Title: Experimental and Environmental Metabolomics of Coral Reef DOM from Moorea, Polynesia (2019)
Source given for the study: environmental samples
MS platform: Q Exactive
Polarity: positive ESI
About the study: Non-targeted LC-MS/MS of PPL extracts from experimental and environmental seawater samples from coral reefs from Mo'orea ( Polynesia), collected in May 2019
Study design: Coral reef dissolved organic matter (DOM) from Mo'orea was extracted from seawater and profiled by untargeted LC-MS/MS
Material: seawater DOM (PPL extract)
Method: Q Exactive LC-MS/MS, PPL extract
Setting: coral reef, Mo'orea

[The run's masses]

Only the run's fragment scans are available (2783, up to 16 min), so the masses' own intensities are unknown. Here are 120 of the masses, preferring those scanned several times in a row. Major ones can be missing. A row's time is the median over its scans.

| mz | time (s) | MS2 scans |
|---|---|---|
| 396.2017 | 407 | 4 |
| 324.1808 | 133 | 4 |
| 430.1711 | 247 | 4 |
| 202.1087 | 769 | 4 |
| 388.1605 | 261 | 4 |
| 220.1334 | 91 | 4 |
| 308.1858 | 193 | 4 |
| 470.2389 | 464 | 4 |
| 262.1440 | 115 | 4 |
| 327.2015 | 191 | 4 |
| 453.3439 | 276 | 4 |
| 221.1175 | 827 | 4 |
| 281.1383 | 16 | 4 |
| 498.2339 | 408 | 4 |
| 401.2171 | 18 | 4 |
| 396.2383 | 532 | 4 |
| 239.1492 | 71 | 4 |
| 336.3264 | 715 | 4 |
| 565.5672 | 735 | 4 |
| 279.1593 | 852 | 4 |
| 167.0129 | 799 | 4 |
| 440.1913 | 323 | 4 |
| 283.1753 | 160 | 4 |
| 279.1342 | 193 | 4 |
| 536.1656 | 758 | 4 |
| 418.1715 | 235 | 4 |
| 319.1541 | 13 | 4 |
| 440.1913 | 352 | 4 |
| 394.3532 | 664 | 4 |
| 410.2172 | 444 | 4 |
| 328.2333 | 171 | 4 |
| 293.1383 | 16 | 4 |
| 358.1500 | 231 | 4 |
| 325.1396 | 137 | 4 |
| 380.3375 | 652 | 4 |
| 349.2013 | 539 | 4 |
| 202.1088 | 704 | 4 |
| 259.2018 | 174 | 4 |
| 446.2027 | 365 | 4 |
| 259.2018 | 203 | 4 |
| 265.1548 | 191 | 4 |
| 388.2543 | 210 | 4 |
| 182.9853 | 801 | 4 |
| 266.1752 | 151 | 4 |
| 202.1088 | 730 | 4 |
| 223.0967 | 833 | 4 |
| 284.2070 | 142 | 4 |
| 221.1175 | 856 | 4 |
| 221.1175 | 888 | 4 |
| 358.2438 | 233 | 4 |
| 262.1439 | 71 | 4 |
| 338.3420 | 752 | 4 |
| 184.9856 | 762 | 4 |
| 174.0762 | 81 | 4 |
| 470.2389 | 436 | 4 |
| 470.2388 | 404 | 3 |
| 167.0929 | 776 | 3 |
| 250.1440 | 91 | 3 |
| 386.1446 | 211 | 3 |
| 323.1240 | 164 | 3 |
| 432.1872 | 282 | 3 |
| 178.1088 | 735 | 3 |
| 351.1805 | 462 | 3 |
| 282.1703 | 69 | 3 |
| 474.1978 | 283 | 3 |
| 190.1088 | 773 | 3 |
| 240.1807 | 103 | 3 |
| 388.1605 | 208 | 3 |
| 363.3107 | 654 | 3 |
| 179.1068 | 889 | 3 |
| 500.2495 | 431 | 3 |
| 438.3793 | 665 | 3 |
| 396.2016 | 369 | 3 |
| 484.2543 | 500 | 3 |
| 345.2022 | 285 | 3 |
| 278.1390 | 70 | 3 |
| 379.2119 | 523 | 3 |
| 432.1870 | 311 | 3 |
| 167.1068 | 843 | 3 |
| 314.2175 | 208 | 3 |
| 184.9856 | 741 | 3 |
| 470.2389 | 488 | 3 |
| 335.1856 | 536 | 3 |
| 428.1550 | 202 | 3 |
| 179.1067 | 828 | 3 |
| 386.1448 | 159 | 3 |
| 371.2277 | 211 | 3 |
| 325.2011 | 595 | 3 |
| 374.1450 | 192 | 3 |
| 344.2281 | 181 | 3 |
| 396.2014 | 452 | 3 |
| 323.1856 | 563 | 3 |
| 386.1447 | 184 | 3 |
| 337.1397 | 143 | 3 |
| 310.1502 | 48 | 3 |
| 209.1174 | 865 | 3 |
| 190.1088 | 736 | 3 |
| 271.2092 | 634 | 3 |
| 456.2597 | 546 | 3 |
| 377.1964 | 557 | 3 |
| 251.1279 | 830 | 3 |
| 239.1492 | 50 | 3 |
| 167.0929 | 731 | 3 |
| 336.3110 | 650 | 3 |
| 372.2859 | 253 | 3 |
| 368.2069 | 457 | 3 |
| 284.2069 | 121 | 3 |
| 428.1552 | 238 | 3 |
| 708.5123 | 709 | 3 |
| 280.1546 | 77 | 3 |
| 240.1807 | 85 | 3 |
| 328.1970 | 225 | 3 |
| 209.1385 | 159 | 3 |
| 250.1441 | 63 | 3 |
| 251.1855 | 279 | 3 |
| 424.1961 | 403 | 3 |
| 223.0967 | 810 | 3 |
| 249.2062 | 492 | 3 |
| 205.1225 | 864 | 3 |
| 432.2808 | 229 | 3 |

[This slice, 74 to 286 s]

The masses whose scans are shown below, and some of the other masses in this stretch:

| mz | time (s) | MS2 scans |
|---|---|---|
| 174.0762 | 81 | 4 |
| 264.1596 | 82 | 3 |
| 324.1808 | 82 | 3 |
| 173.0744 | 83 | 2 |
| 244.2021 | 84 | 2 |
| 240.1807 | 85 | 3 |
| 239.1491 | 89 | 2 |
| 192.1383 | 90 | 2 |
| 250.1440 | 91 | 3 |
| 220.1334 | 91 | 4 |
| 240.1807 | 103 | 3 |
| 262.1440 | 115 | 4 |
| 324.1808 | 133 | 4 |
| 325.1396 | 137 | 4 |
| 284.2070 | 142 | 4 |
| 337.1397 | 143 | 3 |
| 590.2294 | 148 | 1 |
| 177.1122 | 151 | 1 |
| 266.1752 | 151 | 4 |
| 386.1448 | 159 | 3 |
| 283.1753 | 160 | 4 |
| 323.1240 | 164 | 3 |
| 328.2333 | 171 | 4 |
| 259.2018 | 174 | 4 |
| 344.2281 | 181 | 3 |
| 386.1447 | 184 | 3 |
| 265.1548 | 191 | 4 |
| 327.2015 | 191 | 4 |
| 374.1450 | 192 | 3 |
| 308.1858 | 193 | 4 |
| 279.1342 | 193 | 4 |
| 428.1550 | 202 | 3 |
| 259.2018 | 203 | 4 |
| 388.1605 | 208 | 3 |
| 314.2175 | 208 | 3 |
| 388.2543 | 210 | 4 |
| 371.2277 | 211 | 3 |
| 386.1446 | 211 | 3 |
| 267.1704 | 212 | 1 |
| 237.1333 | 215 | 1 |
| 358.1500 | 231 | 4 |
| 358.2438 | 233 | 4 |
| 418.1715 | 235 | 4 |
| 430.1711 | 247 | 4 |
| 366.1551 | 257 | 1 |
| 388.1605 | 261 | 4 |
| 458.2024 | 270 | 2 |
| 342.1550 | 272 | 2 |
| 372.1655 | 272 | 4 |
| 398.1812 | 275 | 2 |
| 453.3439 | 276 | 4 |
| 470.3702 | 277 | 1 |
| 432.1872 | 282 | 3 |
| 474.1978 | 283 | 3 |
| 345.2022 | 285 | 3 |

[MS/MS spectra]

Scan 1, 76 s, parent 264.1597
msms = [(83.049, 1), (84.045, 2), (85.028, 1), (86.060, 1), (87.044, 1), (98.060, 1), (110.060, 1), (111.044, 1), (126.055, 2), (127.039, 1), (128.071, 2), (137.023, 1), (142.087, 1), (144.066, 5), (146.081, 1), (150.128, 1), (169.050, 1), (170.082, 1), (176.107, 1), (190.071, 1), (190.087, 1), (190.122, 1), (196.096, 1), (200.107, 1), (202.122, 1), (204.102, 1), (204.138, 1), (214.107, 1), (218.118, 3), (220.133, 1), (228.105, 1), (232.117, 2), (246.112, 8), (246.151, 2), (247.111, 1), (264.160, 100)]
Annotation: Best ion formula, uncertain: C15H22NO3+. Estimated probability 0.76.
Assigned peaks:
- 264.160: C15H22NO3+ precursor
- 220.133: C13H18NO2+
- 218.118: C13H16NO2+
- 204.138: C13H18NO+
- 204.102: C12H14NO2+
- 202.122: C13H16NO+
- 200.107: C13H14NO+
- 196.096: C10H14NO3+
- 190.122: C12H16NO+
- 190.087: C11H12NO2+
- 176.107: C11H14NO+
- 170.082: C8H12NO3+
- 150.128: C10H16N+
- 146.081: C6H12NO3+
- 144.066: C6H10NO3+
- 142.087: C7H12NO2+
- 137.023: C7H5O3+
- 128.071: C6H10NO2+
- 127.039: C6H7O3+
- 126.055: C6H8NO2+
- 111.044: C6H7O2+
- 110.060: C6H8NO+
- 98.060: C5H8NO+
- 87.044: C4H7O2+
- 86.060: C4H8NO+
- 85.028: C4H5O2+
- 84.045: C4H6NO+
- 83.049: C5H7O+

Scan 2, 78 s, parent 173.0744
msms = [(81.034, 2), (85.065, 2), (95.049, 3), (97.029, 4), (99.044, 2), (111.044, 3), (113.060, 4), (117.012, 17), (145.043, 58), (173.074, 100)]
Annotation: Likely formula C7H12N2OS ([M+H]+, ion C7H13N2OS+). Estimated probability 0.94.
Assigned peaks:
- 173.074: C7H13N2OS+ precursor
- 145.043: C5H9N2OS+
- 117.012: C3H5N2OS+
- 95.049: C6H7O+

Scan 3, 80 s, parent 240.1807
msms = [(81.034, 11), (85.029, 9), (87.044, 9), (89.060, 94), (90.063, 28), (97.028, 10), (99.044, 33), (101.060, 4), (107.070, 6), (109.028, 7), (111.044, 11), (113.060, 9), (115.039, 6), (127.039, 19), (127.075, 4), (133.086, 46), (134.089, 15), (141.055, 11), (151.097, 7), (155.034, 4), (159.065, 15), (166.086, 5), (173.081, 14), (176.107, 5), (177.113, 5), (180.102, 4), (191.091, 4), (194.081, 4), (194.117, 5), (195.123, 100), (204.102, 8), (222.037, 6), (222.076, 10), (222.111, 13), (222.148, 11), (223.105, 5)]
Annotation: Likely formula C10H22O5 ([M+NH4]+, ion C10H26NO5+). A better scan would help confirm this. Estimated probability 0.85.
Assigned peaks:
- 195.123: C8H19O5+
- 177.113: C8H17O4+
- 151.097: C6H15O4+
- 115.039: C5H7O3+
- 113.060: C6H9O2+
- 111.044: C6H7O2+
- 107.070: C4H11O3+
- 99.044: C5H7O2+
- 97.028: C5H5O2+
- 89.060: C4H9O2+
- 87.044: C4H7O2+
- 85.029: C4H5O2+
- 81.034: C5H5O+

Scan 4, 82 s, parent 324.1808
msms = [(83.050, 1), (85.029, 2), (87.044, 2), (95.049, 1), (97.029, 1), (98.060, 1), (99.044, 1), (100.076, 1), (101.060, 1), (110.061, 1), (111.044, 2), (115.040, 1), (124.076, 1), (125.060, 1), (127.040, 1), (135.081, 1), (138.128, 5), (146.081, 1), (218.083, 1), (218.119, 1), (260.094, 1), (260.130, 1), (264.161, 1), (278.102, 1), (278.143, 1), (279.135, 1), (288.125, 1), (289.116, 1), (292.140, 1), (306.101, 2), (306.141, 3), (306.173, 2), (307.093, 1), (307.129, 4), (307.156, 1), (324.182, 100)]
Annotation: Likely formula C17H25NO5 ([M+H]+, ion C17H26NO5+). A better scan would help confirm this. Estimated probability 0.73.
Assigned peaks:
- 324.182: C17H26NO5+ precursor
- 146.081: C6H12NO3+
- 138.128: C9H16N+
- 135.081: C9H11O+
- 127.040: C6H7O3+
- 125.060: C7H9O2+
- 124.076: C7H10NO+
- 115.040: C5H7O3+
- 111.044: C6H7O2+
- 110.061: C6H8NO+
- 101.060: C5H9O2+
- 100.076: C5H10NO+
- 99.044: C5H7O2+
- 98.060: C5H8NO+
- 97.029: C5H5O2+
- 95.049: C6H7O+
- 87.044: C4H7O2+
- 85.029: C4H5O2+
- 83.050: C5H7O+

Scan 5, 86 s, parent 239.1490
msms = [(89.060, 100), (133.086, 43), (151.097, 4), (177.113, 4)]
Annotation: The ion is C10H23O6+. Estimated probability 1.00. Likely class: Organooxygen compounds.
Assigned peaks:
- 177.113: C8H17O4+
- 133.086: C6H13O3+
- 89.060: C4H9O2+

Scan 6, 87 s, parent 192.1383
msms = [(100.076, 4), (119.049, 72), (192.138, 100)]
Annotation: The ion is C12H18NO+. Estimated probability 1.00. Likely class: Benzene and substituted derivatives.
Assigned peaks:
- 192.138: C12H18NO+ precursor
- 119.049: C8H7O+
- 100.076: C5H10NO+

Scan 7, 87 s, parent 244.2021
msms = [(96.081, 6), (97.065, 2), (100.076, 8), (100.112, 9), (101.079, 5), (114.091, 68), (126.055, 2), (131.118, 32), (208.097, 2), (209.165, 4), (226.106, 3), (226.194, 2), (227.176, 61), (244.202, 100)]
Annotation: The ion is C12H26N3O2+. Estimated probability 1.00.
Assigned peaks:
- 244.202: C12H26N3O2+ precursor
- 227.176: C12H23N2O2+
- 209.165: C12H21N2O+
- 131.118: C6H15N2O+
- 114.091: C6H12NO+
- 100.112: C6H14N+
- 100.076: C5H10NO+
- 96.081: C6H10N+

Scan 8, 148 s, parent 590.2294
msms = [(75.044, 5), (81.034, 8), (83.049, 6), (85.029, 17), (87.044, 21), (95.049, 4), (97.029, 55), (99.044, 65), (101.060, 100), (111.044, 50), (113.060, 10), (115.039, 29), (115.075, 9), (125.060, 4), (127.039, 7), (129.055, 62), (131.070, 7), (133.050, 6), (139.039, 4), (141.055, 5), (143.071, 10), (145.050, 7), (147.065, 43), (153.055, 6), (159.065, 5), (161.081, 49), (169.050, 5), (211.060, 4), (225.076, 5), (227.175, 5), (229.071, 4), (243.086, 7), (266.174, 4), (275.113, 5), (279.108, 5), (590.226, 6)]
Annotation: Best ion formula, uncertain: C22H40NO17+. Estimated probability 0.75.
Assigned peaks:
- 590.226: C22H40NO17+ precursor
- 279.108: C11H19O8+
- 275.113: C12H19O7+
- 243.086: C11H15O6+
- 229.071: C10H13O6+
- 225.076: C11H13O5+
- 211.060: C10H11O5+
- 169.050: C8H9O4+
- 161.081: C7H13O4+
- 159.065: C7H11O4+
- 153.055: C8H9O3+
- 147.065: C6H11O4+
- 145.050: C6H9O4+
- 143.071: C7H11O3+
- 141.055: C7H9O3+
- 139.039: C7H7O3+
- 133.050: C5H9O4+
- 131.070: C6H11O3+
- 129.055: C6H9O3+
- 127.039: C6H7O3+
- 115.075: C6H11O2+
- 115.039: C5H7O3+
- 113.060: C6H9O2+
- 111.044: C6H7O2+
- 101.060: C5H9O2+
- 99.044: C5H7O2+
- 97.029: C5H5O2+
- 95.049: C6H7O+
- 87.044: C4H7O2+
- 85.029: C4H5O2+
- 83.049: C5H7O+
- 81.034: C5H5O+
- 75.044: C3H7O2+

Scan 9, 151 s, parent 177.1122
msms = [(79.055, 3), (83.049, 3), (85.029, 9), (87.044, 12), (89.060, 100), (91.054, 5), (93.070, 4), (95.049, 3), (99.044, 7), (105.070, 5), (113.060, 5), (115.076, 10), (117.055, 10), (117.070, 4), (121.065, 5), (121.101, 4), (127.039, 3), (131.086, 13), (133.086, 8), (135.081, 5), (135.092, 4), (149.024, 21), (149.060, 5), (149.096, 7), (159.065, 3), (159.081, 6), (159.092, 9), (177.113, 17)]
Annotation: The ion is C8H17O4+. Estimated probability 1.00.
Assigned peaks:
- 177.113: C8H17O4+ precursor
- 133.086: C6H13O3+
- 117.055: C5H9O3+
- 115.076: C6H11O2+
- 113.060: C6H9O2+
- 105.070: C8H9+
- 99.044: C5H7O2+
- 93.070: C7H9+
- 91.054: C7H7+
- 89.060: C4H9O2+
- 87.044: C4H7O2+
- 85.029: C4H5O2+

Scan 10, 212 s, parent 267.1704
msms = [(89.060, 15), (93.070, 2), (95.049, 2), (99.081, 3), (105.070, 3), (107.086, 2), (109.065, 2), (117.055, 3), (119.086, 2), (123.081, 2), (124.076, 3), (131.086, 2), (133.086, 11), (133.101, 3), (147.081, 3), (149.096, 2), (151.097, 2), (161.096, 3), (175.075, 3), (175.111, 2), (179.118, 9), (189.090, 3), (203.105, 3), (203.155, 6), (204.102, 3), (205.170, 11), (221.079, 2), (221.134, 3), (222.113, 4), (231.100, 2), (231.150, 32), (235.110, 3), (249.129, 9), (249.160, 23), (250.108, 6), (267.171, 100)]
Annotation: The ion is C14H23N2O3+. Estimated probability 1.00.
Assigned peaks:
- 267.171: C14H23N2O3+ precursor
- 249.160: C14H21N2O2+
- 231.150: C14H19N2O+
- 222.113: C12H16NO3+
- 205.170: C13H21N2+
- 204.102: C12H14NO2+
- 203.155: C13H19N2+
- 189.090: C12H13O2+
- 179.118: C10H15N2O+
- 175.111: C12H15O+
- 175.075: C11H11O2+
- 161.096: C11H13O+
- 149.096: C10H13O+
- 147.081: C10H11O+
- 133.101: C10H13+
- 131.086: C10H11+
- 124.076: C7H10NO+
- 123.081: C8H11O+
- 119.086: C9H11+
- 117.055: C5H9O3+
- 109.065: C7H9O+
- 107.086: C8H11+
- 105.070: C8H9+
- 99.081: C6H11O+
- 95.049: C6H7O+
- 93.070: C7H9+

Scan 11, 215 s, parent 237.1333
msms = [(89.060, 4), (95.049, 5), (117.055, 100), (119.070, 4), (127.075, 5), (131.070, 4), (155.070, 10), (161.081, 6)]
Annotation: Likely formula C10H20O6 ([M+H]+, ion C10H21O6+). Estimated probability 0.93.
Assigned peaks:
- 161.081: C7H13O4+
- 155.070: C8H11O3+
- 131.070: C6H11O3+
- 127.075: C7H11O2+
- 119.070: C5H11O3+
- 117.055: C5H9O3+
- 95.049: C6H7O+

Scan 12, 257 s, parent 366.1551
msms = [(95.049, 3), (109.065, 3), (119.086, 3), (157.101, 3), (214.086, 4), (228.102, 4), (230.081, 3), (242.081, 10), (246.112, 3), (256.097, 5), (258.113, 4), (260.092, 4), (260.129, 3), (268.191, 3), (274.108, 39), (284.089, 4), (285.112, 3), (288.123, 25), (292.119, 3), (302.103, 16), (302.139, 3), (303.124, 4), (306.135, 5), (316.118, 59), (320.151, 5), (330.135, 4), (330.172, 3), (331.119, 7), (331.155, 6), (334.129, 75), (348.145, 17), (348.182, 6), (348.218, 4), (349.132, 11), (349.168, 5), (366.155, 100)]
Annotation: The ion is C18H24NO7+. Estimated probability 1.00.
Assigned peaks:
- 366.155: C18H24NO7+ precursor
- 348.145: C18H22NO6+
- 334.129: C17H20NO6+
- 331.119: C18H19O6+
- 330.135: C18H20NO5+
- 316.118: C17H18NO5+
- 306.135: C16H20NO5+
- 302.139: C17H20NO4+
- 302.103: C16H16NO5+
- 288.123: C16H18NO4+
- 285.112: C17H17O4+
- 274.108: C15H16NO4+
- 260.129: C15H18NO3+
- 260.092: C14H14NO4+
- 258.113: C15H16NO3+
- 256.097: C15H14NO3+
- 246.112: C14H16NO3+
- 228.102: C14H14NO2+
- 214.086: C13H12NO2+
- 95.049: C6H7O+

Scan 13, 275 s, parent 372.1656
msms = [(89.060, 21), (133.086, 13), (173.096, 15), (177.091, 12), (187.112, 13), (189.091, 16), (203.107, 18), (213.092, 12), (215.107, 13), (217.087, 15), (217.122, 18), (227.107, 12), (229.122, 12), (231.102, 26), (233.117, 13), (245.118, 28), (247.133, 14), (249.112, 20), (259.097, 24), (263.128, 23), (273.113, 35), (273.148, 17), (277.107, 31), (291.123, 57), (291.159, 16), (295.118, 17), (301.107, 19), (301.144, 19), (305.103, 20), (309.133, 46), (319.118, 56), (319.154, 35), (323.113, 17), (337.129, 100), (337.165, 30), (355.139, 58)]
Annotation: Likely formula C17H22O8 ([M+NH4]+, ion C17H26NO8+). Estimated probability 0.97.
Assigned peaks:
- 355.139: C17H23O8+
- 337.129: C17H21O7+
- 323.113: C16H19O7+
- 319.118: C17H19O6+
- 309.133: C16H21O6+
- 305.103: C16H17O6+
- 301.107: C17H17O5+
- 295.118: C15H19O6+
- 291.123: C16H19O5+
- 277.107: C15H17O5+
- 273.113: C16H17O4+
- 263.128: C15H19O4+
- 259.097: C15H15O4+
- 249.112: C14H17O4+
- 247.133: C15H19O3+
- 245.118: C15H17O3+
- 233.117: C14H17O3+
- 231.102: C14H15O3+
- 229.122: C15H17O2+
- 227.107: C15H15O2+
- 217.122: C14H17O2+
- 215.107: C14H15O2+
- 213.092: C14H13O2+
- 203.107: C13H15O2+
- 189.091: C12H13O2+
- 187.112: C13H15O+
- 177.091: C11H13O2+
- 173.096: C12H13O+
- 133.086: C6H13O3+
- 89.060: C4H9O2+

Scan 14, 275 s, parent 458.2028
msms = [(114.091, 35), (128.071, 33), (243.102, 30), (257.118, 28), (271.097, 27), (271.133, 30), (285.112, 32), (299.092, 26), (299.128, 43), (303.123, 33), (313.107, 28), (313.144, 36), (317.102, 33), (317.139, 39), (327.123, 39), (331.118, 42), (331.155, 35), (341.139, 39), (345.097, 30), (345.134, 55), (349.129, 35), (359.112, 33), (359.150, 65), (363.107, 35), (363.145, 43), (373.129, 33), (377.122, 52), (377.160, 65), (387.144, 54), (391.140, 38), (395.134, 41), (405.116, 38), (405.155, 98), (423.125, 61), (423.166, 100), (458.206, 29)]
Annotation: The ion is C21H32NO10+. Estimated probability 0.99.
Assigned peaks:
- 458.206: C21H32NO10+ precursor
- 423.166: C21H27O9+
- 405.155: C21H25O8+
- 395.134: C19H23O9+
- 391.140: C20H23O8+
- 387.144: C21H23O7+
- 377.160: C20H25O7+
- 373.129: C20H21O7+
- 363.145: C19H23O7+
- 363.107: C18H19O8+
- 359.150: C20H23O6+
- 359.112: C19H19O7+
- 349.129: C18H21O7+
- 345.134: C19H21O6+
- 345.097: C18H17O7+
- 341.139: C20H21O5+
- 331.155: C19H23O5+
- 331.118: C18H19O6+
- 327.123: C19H19O5+
- 317.139: C18H21O5+
- 313.144: C19H21O4+
- 313.107: C18H17O5+
- 299.128: C18H19O4+
- 243.102: C15H15O3+

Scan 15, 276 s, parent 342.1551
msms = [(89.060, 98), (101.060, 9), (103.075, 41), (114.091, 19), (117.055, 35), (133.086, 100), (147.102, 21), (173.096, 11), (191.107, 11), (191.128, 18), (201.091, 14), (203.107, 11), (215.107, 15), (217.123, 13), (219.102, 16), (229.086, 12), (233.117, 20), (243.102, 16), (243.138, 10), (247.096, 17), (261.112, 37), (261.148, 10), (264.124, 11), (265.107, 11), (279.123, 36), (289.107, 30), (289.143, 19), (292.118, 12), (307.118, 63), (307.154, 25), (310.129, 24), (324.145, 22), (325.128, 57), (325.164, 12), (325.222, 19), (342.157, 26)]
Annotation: The ion is C16H24NO7+. Estimated probability 1.00.
Assigned peaks:
- 342.157: C16H24NO7+ precursor
- 325.128: C16H21O7+
- 324.145: C16H22NO6+
- 310.129: C15H20NO6+
- 307.118: C16H19O6+
- 292.118: C15H18NO5+
- 289.107: C16H17O5+
- 279.123: C15H19O5+
- 265.107: C14H17O5+
- 264.124: C14H18NO4+
- 261.112: C15H17O4+
- 247.096: C14H15O4+
- 243.102: C15H15O3+
- 233.117: C14H17O3+
- 229.086: C14H13O3+
- 219.102: C13H15O3+
- 217.123: C14H17O2+
- 215.107: C14H15O2+
- 203.107: C13H15O2+
- 201.091: C13H13O2+
- 191.128: C9H19O4+
- 191.107: C12H15O2+
- 173.096: C12H13O+
- 147.102: C7H15O3+
- 133.086: C6H13O3+
- 117.055: C5H9O3+
- 103.075: C5H11O2+
- 101.060: C5H9O2+
- 89.060: C4H9O2+

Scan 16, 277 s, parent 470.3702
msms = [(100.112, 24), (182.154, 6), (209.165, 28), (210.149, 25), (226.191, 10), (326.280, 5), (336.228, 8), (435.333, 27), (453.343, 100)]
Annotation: [M+NH4]+ of C24H44N4O4; best candidate, uncertain: O=C1CCCCC(=O)NCCCCCCNC(=O)CCCCC(=O)NCCCCCCN1. Estimated probability 0.68. Likely class: Lactams.
Assigned peaks:
- 453.343: C24H45N4O4+
- 435.333: C24H43N4O3+
- 326.280: C18H36N3O2+
- 226.191: C12H24N3O+
- 210.149: C12H20NO2+
- 209.165: C12H21N2O+
- 182.154: C11H20NO+
- 100.112: C6H14N+
Chance of each structure for C24H44N4O4 [M+NH4]+:
- O=C1CCCCC(=O)NCCCCCCNC(=O)CCCCC(=O)NCCCCCCN1 (0.68)
- not listed (0.32)

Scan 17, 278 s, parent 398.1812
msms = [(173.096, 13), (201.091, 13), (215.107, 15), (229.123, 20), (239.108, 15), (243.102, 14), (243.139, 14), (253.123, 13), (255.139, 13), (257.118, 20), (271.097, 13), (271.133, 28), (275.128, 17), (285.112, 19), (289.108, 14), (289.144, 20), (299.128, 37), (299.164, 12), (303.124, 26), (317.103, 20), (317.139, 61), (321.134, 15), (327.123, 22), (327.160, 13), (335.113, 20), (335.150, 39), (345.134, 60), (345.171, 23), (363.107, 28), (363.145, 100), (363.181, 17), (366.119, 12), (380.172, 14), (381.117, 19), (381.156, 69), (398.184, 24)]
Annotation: The ion is C19H28NO8+. Estimated probability 1.00.
Assigned peaks:
- 398.184: C19H28NO8+ precursor
- 381.156: C19H25O8+
- 380.172: C19H26NO7+
- 363.145: C19H23O7+
- 345.134: C19H21O6+
- 335.150: C18H23O6+
- 335.113: C17H19O7+
- 327.123: C19H19O5+
- 321.134: C17H21O6+
- 317.139: C18H21O5+
- 317.103: C17H17O6+
- 303.124: C17H19O5+
- 299.128: C18H19O4+
- 289.144: C17H21O4+
- 289.108: C16H17O5+
- 285.112: C17H17O4+
- 275.128: C16H19O4+
- 271.133: C17H19O3+
- 271.097: C16H15O4+
- 257.118: C16H17O3+
- 255.139: C17H19O2+
- 253.123: C17H17O2+
- 243.139: C16H19O2+
- 239.108: C16H15O2+
- 229.123: C15H17O2+
- 215.107: C14H15O2+
- 201.091: C13H13O2+
- 173.096: C12H13O+

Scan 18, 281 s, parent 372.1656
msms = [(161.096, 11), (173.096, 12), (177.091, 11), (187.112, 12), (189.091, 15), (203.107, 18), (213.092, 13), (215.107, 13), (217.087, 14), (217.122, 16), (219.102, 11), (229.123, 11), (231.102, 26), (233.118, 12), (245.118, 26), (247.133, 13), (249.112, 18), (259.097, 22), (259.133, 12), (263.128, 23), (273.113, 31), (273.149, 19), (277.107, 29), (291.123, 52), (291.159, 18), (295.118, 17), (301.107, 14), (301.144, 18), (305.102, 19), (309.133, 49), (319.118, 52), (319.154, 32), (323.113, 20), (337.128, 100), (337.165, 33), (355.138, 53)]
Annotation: Likely formula C17H22O8 ([M+NH4]+, ion C17H26NO8+). Estimated probability 0.97.
Assigned peaks:
- 355.138: C17H23O8+
- 337.128: C17H21O7+
- 323.113: C16H19O7+
- 319.118: C17H19O6+
- 309.133: C16H21O6+
- 305.102: C16H17O6+
- 301.107: C17H17O5+
- 295.118: C15H19O6+
- 291.123: C16H19O5+
- 277.107: C15H17O5+
- 273.113: C16H17O4+
- 263.128: C15H19O4+
- 259.133: C16H19O3+
- 259.097: C15H15O4+
- 249.112: C14H17O4+
- 247.133: C15H19O3+
- 245.118: C15H17O3+
- 233.118: C14H17O3+
- 231.102: C14H15O3+
- 229.123: C15H17O2+
- 219.102: C13H15O3+
- 217.122: C14H17O2+
- 215.107: C14H15O2+
- 213.092: C14H13O2+
- 203.107: C13H15O2+
- 189.091: C12H13O2+
- 187.112: C13H15O+
- 177.091: C11H13O2+
- 173.096: C12H13O+
- 161.096: C11H13O+

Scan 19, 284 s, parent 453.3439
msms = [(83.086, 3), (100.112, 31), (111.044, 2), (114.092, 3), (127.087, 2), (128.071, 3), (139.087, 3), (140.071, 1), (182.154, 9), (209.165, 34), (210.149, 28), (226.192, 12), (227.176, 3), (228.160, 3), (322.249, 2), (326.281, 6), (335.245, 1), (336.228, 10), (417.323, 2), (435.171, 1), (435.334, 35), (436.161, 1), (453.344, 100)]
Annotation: Appears at about the same time as scan 16, and the two masses fit one molecule, C24H44N4O4, as [M+NH4]+ there and [M+H]+ here. So this ion is probably C24H45N4O4+.
Assigned peaks:
- 453.344: C24H45N4O4+ precursor
- 435.334: C24H43N4O3+
- 417.323: C24H41N4O2+
- 336.228: C18H30N3O3+
- 326.281: C18H36N3O2+
- 322.249: C18H32N3O2+
- 228.160: C12H22NO3+
- 227.176: C12H23N2O2+
- 226.192: C12H24N3O+
- 210.149: C12H20NO2+
- 209.165: C12H21N2O+
- 182.154: C11H20NO+
- 140.071: C7H10NO2+
- 139.087: C7H11N2O+
- 128.071: C6H10NO2+
- 127.087: C6H11N2O+
- 114.092: C6H12NO+
- 111.044: C6H7O2+
- 100.112: C6H14N+
- 83.086: C6H11+

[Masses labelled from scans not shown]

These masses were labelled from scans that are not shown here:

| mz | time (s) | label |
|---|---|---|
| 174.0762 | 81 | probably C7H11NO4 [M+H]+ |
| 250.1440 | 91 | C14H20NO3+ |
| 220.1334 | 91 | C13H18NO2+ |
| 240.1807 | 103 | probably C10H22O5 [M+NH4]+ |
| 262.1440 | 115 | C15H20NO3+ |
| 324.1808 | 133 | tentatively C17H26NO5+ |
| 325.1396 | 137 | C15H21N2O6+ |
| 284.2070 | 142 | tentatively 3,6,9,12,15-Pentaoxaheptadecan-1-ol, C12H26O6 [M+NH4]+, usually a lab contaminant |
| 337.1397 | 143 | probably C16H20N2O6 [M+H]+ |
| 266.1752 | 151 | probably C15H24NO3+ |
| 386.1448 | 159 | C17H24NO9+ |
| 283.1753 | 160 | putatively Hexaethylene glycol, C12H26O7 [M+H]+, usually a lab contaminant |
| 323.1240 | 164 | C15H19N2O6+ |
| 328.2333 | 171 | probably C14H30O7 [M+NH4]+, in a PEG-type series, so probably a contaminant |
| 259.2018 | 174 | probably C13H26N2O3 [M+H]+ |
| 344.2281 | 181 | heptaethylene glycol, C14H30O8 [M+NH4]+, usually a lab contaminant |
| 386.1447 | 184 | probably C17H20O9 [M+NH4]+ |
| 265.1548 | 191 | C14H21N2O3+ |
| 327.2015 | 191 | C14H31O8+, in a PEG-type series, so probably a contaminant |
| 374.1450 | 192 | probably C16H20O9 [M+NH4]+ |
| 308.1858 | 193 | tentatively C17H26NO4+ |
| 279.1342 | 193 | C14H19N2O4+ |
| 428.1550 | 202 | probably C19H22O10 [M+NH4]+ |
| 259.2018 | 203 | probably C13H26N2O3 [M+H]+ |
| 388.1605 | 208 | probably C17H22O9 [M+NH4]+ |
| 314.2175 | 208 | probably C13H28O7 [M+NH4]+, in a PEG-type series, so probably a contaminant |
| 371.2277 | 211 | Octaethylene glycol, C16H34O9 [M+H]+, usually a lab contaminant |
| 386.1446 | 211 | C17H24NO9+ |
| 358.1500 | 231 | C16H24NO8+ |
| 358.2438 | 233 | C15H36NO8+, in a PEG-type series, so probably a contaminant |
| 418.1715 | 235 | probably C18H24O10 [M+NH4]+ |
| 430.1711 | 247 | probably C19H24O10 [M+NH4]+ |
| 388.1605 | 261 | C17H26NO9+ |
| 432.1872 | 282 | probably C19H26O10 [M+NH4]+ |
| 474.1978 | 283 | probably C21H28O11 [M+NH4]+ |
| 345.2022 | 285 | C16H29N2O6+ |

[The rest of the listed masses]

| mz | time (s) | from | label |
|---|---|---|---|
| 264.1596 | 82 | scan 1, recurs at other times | tentatively C15H22NO3+ (perhaps background, or a peak's tail) |
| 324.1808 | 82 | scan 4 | probably C17H25NO5 [M+H]+ |
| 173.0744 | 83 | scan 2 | probably C7H12N2OS [M+H]+ |
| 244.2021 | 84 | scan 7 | C12H26N3O2+ |
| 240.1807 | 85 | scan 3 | probably C10H22O5 [M+NH4]+ |
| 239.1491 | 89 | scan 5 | C10H23O6+ |
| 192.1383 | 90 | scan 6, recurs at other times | C12H18NO+ (perhaps background, or a peak's tail) |
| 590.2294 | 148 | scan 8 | tentatively C22H40NO17+ |
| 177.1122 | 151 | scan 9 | C8H17O4+ |
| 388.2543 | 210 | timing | probably [M+NH4]+ of the molecule that gives 371.2277 (Octaethylene glycol), usually a lab contaminant |
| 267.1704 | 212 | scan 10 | C14H23N2O3+ |
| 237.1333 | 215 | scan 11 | probably C10H20O6 [M+H]+ |
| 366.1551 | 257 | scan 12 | C18H24NO7+ |
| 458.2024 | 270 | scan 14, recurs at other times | C21H32NO10+ (perhaps background, or a peak's tail) |
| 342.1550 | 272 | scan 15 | C16H24NO7+ |
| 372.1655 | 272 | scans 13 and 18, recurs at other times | probably C17H22O8 [M+NH4]+ (perhaps background, or a peak's tail) |
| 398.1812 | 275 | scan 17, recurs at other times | C19H28NO8+ (perhaps background, or a peak's tail) |
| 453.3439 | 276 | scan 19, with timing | probably [M+H]+ of the molecule that gives 470.3702 (tentatively O=C1CCCCC(=O)NCCCCCCNC(=O)CCCCC(=O)NCCCCCCN1), usually a lab contaminant |
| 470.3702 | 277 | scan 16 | tentatively O=C1CCCCC(=O)NCCCCCCNC(=O)CCCCC(=O)NCCCCCCN1, C24H44N4O4 [M+NH4]+, usually a lab contaminant |

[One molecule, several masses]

- At 211 s, 2 masses probably come from one molecule, Octaethylene glycol (C16H34O9), usually a lab contaminant: 371.2277 [M+H]+ and 388.2543 [M+NH4]+.
- At 277 s, 2 masses probably come from one molecule, tentatively O=C1CCCCC(=O)NCCCCCCNC(=O)CCCCC(=O)NCCCCCCN1 (C24H44N4O4), usually a lab contaminant: 470.3702 [M+NH4]+ and 453.3439 [M+H]+.